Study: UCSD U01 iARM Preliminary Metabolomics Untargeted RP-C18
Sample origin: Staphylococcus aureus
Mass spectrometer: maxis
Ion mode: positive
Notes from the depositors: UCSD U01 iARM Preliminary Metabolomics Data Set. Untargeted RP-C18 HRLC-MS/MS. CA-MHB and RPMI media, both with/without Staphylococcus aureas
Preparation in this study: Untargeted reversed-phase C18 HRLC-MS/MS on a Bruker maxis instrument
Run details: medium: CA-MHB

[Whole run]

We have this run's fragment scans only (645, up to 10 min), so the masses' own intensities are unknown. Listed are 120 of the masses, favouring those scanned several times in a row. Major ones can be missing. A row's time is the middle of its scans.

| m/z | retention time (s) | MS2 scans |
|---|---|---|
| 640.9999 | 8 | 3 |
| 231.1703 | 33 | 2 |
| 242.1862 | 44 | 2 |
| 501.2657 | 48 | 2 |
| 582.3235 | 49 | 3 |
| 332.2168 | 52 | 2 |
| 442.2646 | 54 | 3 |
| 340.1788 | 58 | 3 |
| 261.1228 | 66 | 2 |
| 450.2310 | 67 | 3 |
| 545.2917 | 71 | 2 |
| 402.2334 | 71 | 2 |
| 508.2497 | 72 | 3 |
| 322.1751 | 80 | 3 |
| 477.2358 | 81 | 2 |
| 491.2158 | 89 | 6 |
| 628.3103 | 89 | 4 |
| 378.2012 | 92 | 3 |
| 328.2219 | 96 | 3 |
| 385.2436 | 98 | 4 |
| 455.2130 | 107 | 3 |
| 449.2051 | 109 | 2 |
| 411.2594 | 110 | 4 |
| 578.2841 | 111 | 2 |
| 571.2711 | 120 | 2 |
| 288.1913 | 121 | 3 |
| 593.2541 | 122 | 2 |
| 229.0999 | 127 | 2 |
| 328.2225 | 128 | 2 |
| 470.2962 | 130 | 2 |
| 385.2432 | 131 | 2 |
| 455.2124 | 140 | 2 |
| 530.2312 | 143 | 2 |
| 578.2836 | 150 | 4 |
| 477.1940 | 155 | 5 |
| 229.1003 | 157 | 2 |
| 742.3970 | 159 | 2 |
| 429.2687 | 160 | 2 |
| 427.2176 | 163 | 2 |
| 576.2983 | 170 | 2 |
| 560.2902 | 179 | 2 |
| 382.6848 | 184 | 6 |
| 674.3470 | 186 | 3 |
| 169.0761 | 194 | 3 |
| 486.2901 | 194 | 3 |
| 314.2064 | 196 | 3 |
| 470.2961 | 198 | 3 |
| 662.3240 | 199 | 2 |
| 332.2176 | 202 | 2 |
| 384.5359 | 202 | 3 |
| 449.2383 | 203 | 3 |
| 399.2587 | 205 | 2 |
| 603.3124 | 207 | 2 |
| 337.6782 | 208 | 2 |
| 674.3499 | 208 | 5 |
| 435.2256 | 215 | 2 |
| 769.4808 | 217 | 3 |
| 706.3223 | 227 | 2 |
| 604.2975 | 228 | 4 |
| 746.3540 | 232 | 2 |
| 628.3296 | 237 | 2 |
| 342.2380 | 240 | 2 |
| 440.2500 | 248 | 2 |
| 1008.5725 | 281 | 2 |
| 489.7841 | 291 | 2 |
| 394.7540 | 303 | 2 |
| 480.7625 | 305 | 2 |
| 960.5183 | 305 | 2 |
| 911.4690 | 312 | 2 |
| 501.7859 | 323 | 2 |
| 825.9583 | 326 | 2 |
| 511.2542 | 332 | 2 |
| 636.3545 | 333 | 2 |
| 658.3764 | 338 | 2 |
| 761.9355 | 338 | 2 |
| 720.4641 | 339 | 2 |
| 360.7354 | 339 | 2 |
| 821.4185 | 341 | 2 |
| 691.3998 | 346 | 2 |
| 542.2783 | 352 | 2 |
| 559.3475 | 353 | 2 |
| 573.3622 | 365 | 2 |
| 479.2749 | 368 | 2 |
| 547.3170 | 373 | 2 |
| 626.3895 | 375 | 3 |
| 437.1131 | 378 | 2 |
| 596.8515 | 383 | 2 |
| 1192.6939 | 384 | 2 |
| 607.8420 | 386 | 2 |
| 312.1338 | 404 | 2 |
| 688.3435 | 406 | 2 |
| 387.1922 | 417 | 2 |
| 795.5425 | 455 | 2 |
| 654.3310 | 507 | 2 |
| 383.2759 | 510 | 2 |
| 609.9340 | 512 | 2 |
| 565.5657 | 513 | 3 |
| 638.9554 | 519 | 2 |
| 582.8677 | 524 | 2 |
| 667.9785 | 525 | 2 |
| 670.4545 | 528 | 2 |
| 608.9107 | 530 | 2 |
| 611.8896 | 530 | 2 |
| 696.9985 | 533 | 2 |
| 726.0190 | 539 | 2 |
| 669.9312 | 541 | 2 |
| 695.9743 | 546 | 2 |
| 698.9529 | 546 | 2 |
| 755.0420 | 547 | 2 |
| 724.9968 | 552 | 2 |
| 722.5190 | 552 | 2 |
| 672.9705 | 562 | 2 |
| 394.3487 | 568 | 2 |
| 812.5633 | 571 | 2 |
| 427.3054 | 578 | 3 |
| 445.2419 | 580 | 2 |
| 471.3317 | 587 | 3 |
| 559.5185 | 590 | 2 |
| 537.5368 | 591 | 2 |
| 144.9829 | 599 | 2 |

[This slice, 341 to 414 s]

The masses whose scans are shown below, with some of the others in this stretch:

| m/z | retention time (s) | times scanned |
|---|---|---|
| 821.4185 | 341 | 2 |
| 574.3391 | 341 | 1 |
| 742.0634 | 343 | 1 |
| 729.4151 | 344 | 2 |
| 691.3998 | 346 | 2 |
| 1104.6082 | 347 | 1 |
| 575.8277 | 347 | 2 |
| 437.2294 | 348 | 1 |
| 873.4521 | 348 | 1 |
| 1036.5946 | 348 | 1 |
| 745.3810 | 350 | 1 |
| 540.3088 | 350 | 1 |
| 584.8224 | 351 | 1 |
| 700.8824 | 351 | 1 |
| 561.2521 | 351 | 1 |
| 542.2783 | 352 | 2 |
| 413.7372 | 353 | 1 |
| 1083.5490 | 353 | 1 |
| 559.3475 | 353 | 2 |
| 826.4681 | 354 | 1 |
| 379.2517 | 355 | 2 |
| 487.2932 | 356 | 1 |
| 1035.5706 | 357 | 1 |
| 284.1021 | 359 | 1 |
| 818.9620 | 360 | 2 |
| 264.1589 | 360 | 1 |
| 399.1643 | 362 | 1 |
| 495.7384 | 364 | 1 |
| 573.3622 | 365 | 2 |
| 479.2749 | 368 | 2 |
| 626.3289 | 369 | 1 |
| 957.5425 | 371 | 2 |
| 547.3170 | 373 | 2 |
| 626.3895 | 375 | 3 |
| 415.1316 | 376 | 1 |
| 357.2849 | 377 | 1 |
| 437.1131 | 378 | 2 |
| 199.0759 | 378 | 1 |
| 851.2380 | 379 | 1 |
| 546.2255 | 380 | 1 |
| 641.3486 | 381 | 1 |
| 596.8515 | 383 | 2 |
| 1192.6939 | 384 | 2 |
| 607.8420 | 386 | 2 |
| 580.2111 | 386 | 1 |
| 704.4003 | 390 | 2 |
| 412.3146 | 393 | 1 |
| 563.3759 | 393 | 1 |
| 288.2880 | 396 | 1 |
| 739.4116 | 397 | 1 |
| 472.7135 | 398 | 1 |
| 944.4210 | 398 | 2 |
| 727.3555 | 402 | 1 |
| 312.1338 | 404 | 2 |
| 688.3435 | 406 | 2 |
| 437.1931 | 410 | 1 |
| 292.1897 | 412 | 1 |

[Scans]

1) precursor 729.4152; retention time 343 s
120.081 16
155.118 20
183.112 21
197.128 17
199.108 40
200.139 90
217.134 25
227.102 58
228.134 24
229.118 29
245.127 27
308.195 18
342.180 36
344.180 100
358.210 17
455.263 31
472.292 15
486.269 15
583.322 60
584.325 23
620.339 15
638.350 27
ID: Neutral losses: C3H9NO2 to 638.350.

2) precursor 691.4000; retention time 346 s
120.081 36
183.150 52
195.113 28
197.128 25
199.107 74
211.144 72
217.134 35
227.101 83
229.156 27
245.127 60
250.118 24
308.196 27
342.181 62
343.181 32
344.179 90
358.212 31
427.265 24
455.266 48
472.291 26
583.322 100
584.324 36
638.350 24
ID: Unassigned.

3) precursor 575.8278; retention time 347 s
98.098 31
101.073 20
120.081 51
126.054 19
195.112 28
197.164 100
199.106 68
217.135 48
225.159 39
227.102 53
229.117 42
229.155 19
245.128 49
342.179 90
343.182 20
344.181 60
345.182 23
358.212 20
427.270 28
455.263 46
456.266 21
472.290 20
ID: Small ions: 101.073 C4H9N2O+, 98.098 C6H12N+.

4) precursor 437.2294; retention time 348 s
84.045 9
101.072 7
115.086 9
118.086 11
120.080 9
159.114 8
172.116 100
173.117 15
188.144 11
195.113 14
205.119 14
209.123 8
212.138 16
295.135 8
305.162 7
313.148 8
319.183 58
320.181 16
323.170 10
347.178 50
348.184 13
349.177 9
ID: Small ions: 118.086 C5H12NO2+, 115.086 C5H11N2O+, 101.072 C4H9N2O+, 84.045 C4H6NO+.

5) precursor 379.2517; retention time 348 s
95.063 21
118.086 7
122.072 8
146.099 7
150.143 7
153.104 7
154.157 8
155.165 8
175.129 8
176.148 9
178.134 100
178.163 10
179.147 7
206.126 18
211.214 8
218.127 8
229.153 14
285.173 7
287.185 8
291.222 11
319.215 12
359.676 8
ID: Small ions: 118.086 C5H12NO2+.

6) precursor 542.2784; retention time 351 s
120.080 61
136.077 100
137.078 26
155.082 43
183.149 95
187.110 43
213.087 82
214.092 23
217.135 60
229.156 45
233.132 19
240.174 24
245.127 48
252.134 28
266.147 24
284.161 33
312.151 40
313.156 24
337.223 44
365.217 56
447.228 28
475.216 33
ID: Unknown.

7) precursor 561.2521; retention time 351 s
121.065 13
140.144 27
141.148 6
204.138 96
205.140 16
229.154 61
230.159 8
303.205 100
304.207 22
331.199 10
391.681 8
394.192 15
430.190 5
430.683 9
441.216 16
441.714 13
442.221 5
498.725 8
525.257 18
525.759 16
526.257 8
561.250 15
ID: Small ions: 140.144 C9H18N+.

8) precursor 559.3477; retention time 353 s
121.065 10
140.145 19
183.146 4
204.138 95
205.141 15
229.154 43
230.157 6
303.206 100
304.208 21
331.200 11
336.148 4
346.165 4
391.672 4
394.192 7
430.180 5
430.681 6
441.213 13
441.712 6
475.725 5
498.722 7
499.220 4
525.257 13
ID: Tentative composition C30H47N4O6+.
Peak formulas, by exact mass: m/z 121.065 C8H9O+ | m/z 140.145 C9H18N+ | m/z 204.138 C13H18NO+ | m/z 229.154 C11H21N2O3+ | m/z 346.165 C19H24NO5+

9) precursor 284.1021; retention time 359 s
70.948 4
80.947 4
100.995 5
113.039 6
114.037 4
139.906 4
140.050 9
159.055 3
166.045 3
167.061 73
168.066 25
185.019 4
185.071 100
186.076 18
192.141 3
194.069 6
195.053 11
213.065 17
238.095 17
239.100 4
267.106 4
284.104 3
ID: Likely formula C15H13N3O3 ([M+H]+, ion C15H14N3O3+). Likely class: Indoles and derivatives.
Peak formulas, by exact mass: m/z 113.039 C9H5+ | m/z 140.050 C10H6N+ | m/z 167.061 C11H7N2+ | m/z 185.071 C11H9N2O+ (loss of C4H5NO2) | m/z 213.065 C12H9N2O2+ (loss of C3H5NO) | m/z 284.104 precursor
Chance of each structure for C15H13N3O3 [M+H]+: 2-(9H-pyrido[3,4-b]indole-3-carbonylamino)propanoic acid, CC(NC(=O)c1cc2c(cn1)[nH]c1ccccc12)C(=O)O: 51% | CC(NC(=O)c1nccc2c1[nH]c1ccccc12)C(=O)O (in silico): 8% | not listed: 41%

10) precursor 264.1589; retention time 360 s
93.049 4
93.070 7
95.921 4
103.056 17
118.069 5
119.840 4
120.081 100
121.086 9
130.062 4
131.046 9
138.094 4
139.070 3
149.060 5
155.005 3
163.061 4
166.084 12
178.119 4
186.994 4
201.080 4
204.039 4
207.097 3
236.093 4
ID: Tentatively Phe-C6:0, CCCCCC(=O)NC(Cc1ccccc1)C(=O)O or a related isomer (C15H21NO3, [M+H]+). This scan alone may not settle the call.
Peak formulas, by exact mass: m/z 93.070 C7H9+ | m/z 103.056 C8H7+ | m/z 120.081 C8H10N+ | m/z 149.060 C9H9O2+
Chance of each structure for C15H21NO3 [M+H]+: Phe-C6:0, CCCCCC(=O)NC(Cc1ccccc1)C(=O)O: 38% | 2-(4-methylpentanoylamino)-3-phenylpropanoic acid, CC(C)CCC(=O)NC(Cc1ccccc1)C(=O)O: 21% | not listed: 41%

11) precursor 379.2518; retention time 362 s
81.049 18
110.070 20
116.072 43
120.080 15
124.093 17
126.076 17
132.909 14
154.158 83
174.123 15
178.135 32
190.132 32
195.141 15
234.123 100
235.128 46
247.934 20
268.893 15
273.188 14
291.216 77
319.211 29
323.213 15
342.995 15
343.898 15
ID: Small ions: 174.123 C7H16N3O2+, 154.158 C10H20N+, 116.072 C5H10NO2+.

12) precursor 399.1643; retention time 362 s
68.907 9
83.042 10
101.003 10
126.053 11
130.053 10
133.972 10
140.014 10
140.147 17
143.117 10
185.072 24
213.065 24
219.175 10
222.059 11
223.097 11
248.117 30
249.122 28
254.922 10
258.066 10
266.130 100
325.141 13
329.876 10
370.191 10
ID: Likely formula C20H22N4O5 ([M+H]+, ion C20H23N4O5+). This scan alone may not settle the call.
Peak formulas, by exact mass: m/z 143.117 C7H15N2O+ | m/z 185.072 C11H9N2O+ | m/z 266.130 C16H16N3O+
Chance of each structure for C20H22N4O5 [M+H]+: CC(C)C(NC(=O)c1cc2c(cn1)[nH]c1ccccc12)C(=O)NC(CO)C(=O)O (in silico): 18% | not listed: 82%

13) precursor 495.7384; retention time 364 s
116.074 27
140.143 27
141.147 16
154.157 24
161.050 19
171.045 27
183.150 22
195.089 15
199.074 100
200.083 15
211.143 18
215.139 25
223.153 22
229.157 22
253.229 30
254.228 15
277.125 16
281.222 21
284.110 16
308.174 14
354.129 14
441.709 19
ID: Neutral losses: 3 H2O to 441.709. Small ions: 140.143 C9H18N+.

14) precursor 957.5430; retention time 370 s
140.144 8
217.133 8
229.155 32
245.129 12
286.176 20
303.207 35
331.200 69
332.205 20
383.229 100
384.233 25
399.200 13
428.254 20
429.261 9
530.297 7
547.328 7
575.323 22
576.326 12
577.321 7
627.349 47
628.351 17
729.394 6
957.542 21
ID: Likely formula C51H72N8O10 ([M+H]+, ion C51H73N8O10+).
Peak formulas, by exact mass: m/z 140.144 C9H18N+ | m/z 957.542 precursor

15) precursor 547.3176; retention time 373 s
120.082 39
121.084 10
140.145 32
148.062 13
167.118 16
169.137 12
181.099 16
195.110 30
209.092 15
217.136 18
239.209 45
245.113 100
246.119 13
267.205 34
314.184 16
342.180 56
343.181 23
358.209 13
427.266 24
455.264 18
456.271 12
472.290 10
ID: Neutral losses: C2H5NO2 to 472.290. Small ions: 140.145 C9H18N+.

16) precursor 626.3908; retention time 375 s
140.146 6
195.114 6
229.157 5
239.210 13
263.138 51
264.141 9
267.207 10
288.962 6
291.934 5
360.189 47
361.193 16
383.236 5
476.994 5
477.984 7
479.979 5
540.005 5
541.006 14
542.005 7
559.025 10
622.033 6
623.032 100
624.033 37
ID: Tentative composition C34H52N5O6+. Much of the strong signal is not assigned to this ion.

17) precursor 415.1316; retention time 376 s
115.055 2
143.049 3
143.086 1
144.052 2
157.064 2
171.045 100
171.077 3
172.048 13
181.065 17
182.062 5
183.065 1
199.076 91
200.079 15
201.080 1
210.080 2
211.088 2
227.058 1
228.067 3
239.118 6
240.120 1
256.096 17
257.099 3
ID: nafcillin, C21H22N2O5S, [M+H]+, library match (level 2). SMILES CCOc1ccc2ccccc2c1C(=O)NC1C(=O)N2C1SC(C)(C)C2C(=O)O. (Organic acids and derivatives > Carboxylic acids and derivatives).
Peak formulas, by exact mass: m/z 115.055 C9H7+ | m/z 143.049 C10H7O+ | m/z 143.086 C11H11+ | m/z 182.062 C12H8NO+ | m/z 210.080 C7H16NO4S+ | m/z 211.088 C13H11N2O+ | m/z 239.118 C15H15N2O+ | m/z 256.096 C15H14NO3+

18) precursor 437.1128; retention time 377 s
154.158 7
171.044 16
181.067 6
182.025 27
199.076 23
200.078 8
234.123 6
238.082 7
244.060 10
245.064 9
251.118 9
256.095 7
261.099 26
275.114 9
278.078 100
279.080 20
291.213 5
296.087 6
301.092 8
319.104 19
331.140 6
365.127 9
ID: Appears at about the same time as scan 17, and together they fit one molecule, C21H22N2O5S, as [M+H]+ there and [M+Na]+ here. The ion is then C21H22N2NaO5S+.
Peak formulas, by exact mass: m/z 245.064 C14H13O2S+ | m/z 261.099 C15H14N2NaO+ | m/z 278.078 C15H13NNaO3+ | m/z 301.092 C17H17O3S+

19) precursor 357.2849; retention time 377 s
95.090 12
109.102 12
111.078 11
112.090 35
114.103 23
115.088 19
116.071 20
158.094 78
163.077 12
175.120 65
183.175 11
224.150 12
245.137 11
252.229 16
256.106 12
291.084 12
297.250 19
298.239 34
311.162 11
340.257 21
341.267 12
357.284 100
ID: Tentatively Arg-C12:0, CCCCCCCCCCCC(=O)NC(CCCNC(=N)N)C(=O)O or a related isomer (C18H36N4O3, [M+H]+).
Peak formulas, by exact mass: m/z 109.102 C8H13+ | m/z 114.103 C5H12N3+ | m/z 115.088 C5H11N2O+ | m/z 116.071 C5H10NO2+ | m/z 163.077 C10H11O2+ | m/z 175.120 C6H15N4O2+ | m/z 183.175 C12H23O+ | m/z 298.239 C17H32NO3+ (loss of CH5N3) | m/z 340.257 C18H34N3O3+ (loss of NH3) | m/z 357.284 precursor

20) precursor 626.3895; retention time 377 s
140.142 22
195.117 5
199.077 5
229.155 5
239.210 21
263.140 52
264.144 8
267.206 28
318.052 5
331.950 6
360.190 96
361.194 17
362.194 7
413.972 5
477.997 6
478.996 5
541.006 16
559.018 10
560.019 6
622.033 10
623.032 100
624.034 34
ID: Tentative composition C34H52N5O6+.

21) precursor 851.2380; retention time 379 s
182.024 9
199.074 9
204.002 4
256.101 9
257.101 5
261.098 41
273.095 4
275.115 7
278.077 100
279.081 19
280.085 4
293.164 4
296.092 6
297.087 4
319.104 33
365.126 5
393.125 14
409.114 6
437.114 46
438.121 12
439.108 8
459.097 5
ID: Appears at about the same time as scan 17, and the two masses fit one molecule, C21H22N2O5S, as [M+H]+ there and [2M+Na]+ here. The ion is then C42H44N4NaO10S2+.

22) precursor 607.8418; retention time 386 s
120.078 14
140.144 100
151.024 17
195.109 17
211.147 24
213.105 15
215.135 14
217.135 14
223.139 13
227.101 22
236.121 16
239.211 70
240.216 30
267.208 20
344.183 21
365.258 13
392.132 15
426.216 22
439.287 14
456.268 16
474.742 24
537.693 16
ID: Small ions: 140.144 C9H18N+.

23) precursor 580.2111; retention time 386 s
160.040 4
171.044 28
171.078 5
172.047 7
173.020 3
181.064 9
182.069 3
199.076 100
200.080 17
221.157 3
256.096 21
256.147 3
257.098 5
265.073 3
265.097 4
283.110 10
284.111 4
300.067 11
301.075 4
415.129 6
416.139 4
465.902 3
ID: Tentative composition C30H34N3O7S+.
Peak formulas, by exact mass: m/z 160.040 C9H6NO2+ | m/z 171.078 C7H11N2O3+

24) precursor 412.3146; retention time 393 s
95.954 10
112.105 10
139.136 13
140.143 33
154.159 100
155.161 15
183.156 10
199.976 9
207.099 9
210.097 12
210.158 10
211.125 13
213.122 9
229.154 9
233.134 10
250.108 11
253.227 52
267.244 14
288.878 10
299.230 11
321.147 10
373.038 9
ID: Small ions: 154.159 C10H20N+, 140.143 C9H18N+.

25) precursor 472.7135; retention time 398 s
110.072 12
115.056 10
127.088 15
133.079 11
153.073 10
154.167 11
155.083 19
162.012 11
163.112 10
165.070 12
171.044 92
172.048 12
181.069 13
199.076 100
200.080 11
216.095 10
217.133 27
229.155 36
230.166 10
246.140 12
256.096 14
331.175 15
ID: No annotation.

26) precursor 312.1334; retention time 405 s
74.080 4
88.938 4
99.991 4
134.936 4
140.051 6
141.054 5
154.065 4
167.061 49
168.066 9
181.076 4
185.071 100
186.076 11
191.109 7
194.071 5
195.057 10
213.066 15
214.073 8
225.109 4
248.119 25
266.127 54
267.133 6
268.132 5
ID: Tentatively CC(C)C(NC(=O)c1cc2c(cn1)[nH]c1ccccc12)C(=O)O (C17H17N3O3, [M+H]+).
Peak formulas, by exact mass: m/z 140.051 C10H6N+ | m/z 141.054 C7H9O3+ | m/z 167.061 C11H7N2+ | m/z 185.071 C11H9N2O+ | m/z 191.109 C12H15O2+ | m/z 194.071 C12H8N3+ | m/z 195.057 C12H7N2O+ | m/z 213.066 C12H9N2O2+ (loss of C5H9NO) | m/z 248.119 C16H14N3+ (loss of CH2O2 + H2O) | m/z 266.127 C16H16N3O+ (loss of CH2O2)
Chance of each structure for C17H17N3O3 [M+H]+: CC(C)C(NC(=O)c1cc2c(cn1)[nH]c1ccccc12)C(=O)O: 55% | CC(C)C(NC(=O)c1nccc2c1[nH]c1ccccc12)C(=O)O (in silico): 5% | not listed: 40%

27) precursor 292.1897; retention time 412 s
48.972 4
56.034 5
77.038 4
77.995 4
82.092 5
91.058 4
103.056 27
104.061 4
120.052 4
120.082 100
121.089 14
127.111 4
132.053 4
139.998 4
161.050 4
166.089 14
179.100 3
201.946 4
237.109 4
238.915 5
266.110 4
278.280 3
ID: Tentative: Phe-C8:0 (C17H25NO3, [M+H]+), CCCCCCCC(=O)NC(Cc1ccccc1)C(=O)O, or a close isomer.
Peak formulas, by exact mass: m/z 103.056 C8H7+ | m/z 120.082 C8H10N+ | m/z 166.089 C9H12NO2+

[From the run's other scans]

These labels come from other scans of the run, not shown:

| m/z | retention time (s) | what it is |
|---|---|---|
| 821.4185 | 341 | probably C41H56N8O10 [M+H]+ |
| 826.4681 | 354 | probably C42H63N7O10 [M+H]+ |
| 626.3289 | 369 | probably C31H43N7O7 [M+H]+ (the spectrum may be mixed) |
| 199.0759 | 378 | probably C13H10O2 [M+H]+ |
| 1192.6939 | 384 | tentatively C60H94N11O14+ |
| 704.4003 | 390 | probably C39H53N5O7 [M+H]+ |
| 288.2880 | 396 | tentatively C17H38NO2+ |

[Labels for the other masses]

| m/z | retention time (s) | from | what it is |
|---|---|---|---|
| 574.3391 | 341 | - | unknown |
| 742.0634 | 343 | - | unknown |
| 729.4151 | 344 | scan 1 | unknown |
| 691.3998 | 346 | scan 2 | unknown |
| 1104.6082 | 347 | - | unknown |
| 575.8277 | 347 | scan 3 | unknown |
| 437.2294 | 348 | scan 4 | unknown |
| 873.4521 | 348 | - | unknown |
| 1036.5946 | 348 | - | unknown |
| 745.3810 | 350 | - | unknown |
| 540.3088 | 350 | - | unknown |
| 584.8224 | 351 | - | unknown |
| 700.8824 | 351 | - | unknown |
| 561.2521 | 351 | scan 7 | unknown |
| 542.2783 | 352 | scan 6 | unknown |
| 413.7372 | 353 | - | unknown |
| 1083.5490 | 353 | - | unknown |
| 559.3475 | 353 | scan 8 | tentatively C30H47N4O6+ |
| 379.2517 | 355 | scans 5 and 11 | unknown |
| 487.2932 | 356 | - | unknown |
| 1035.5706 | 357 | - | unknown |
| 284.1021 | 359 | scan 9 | probably C15H13N3O3 [M+H]+ |
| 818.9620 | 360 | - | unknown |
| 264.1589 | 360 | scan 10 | tentatively Phe-C6:0 or an isomer, C15H21NO3 [M+H]+ |
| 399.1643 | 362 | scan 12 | probably C20H22N4O5 [M+H]+ |
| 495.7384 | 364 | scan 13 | unknown |
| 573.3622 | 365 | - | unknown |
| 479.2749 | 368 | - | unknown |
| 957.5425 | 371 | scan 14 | probably C51H72N8O10 [M+H]+ |
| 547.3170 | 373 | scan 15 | unknown |
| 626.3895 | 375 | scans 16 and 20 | tentatively C34H52N5O6+ (the spectrum may be mixed) |
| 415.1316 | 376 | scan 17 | putatively nafcillin, C21H22N2O5S [M+H]+ |
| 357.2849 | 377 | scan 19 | tentatively Arg-C12:0 or an isomer, C18H36N4O3 [M+H]+ |
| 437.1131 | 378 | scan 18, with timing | probably [M+Na]+ of the molecule that gives 415.1316 (putatively nafcillin) |
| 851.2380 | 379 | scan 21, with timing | probably [2M+Na]+ of the molecule that gives 415.1316 (putatively nafcillin) |
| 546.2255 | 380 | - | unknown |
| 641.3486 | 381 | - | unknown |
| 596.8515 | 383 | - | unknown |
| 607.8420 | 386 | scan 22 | unknown |
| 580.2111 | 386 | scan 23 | tentatively C30H34N3O7S+ |
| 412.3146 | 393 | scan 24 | unknown |
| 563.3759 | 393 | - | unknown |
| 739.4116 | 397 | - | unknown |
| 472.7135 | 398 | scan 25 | unknown |
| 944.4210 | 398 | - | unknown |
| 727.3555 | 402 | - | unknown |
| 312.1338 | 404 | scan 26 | tentatively CC(C)C(NC(=O)c1cc2c(cn1)[nH]c1ccccc12)C(=O)O, C17H17N3O3 [M+H]+ |
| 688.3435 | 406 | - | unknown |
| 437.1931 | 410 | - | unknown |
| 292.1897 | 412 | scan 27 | tentatively Phe-C8:0 or an isomer, C17H25NO3 [M+H]+ |

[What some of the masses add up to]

- At 376 s, 3 masses probably come from one molecule, putatively nafcillin (C21H22N2O5S): 415.1316 [M+H]+, 437.1131 [M+Na]+ and 851.2380 [2M+Na]+.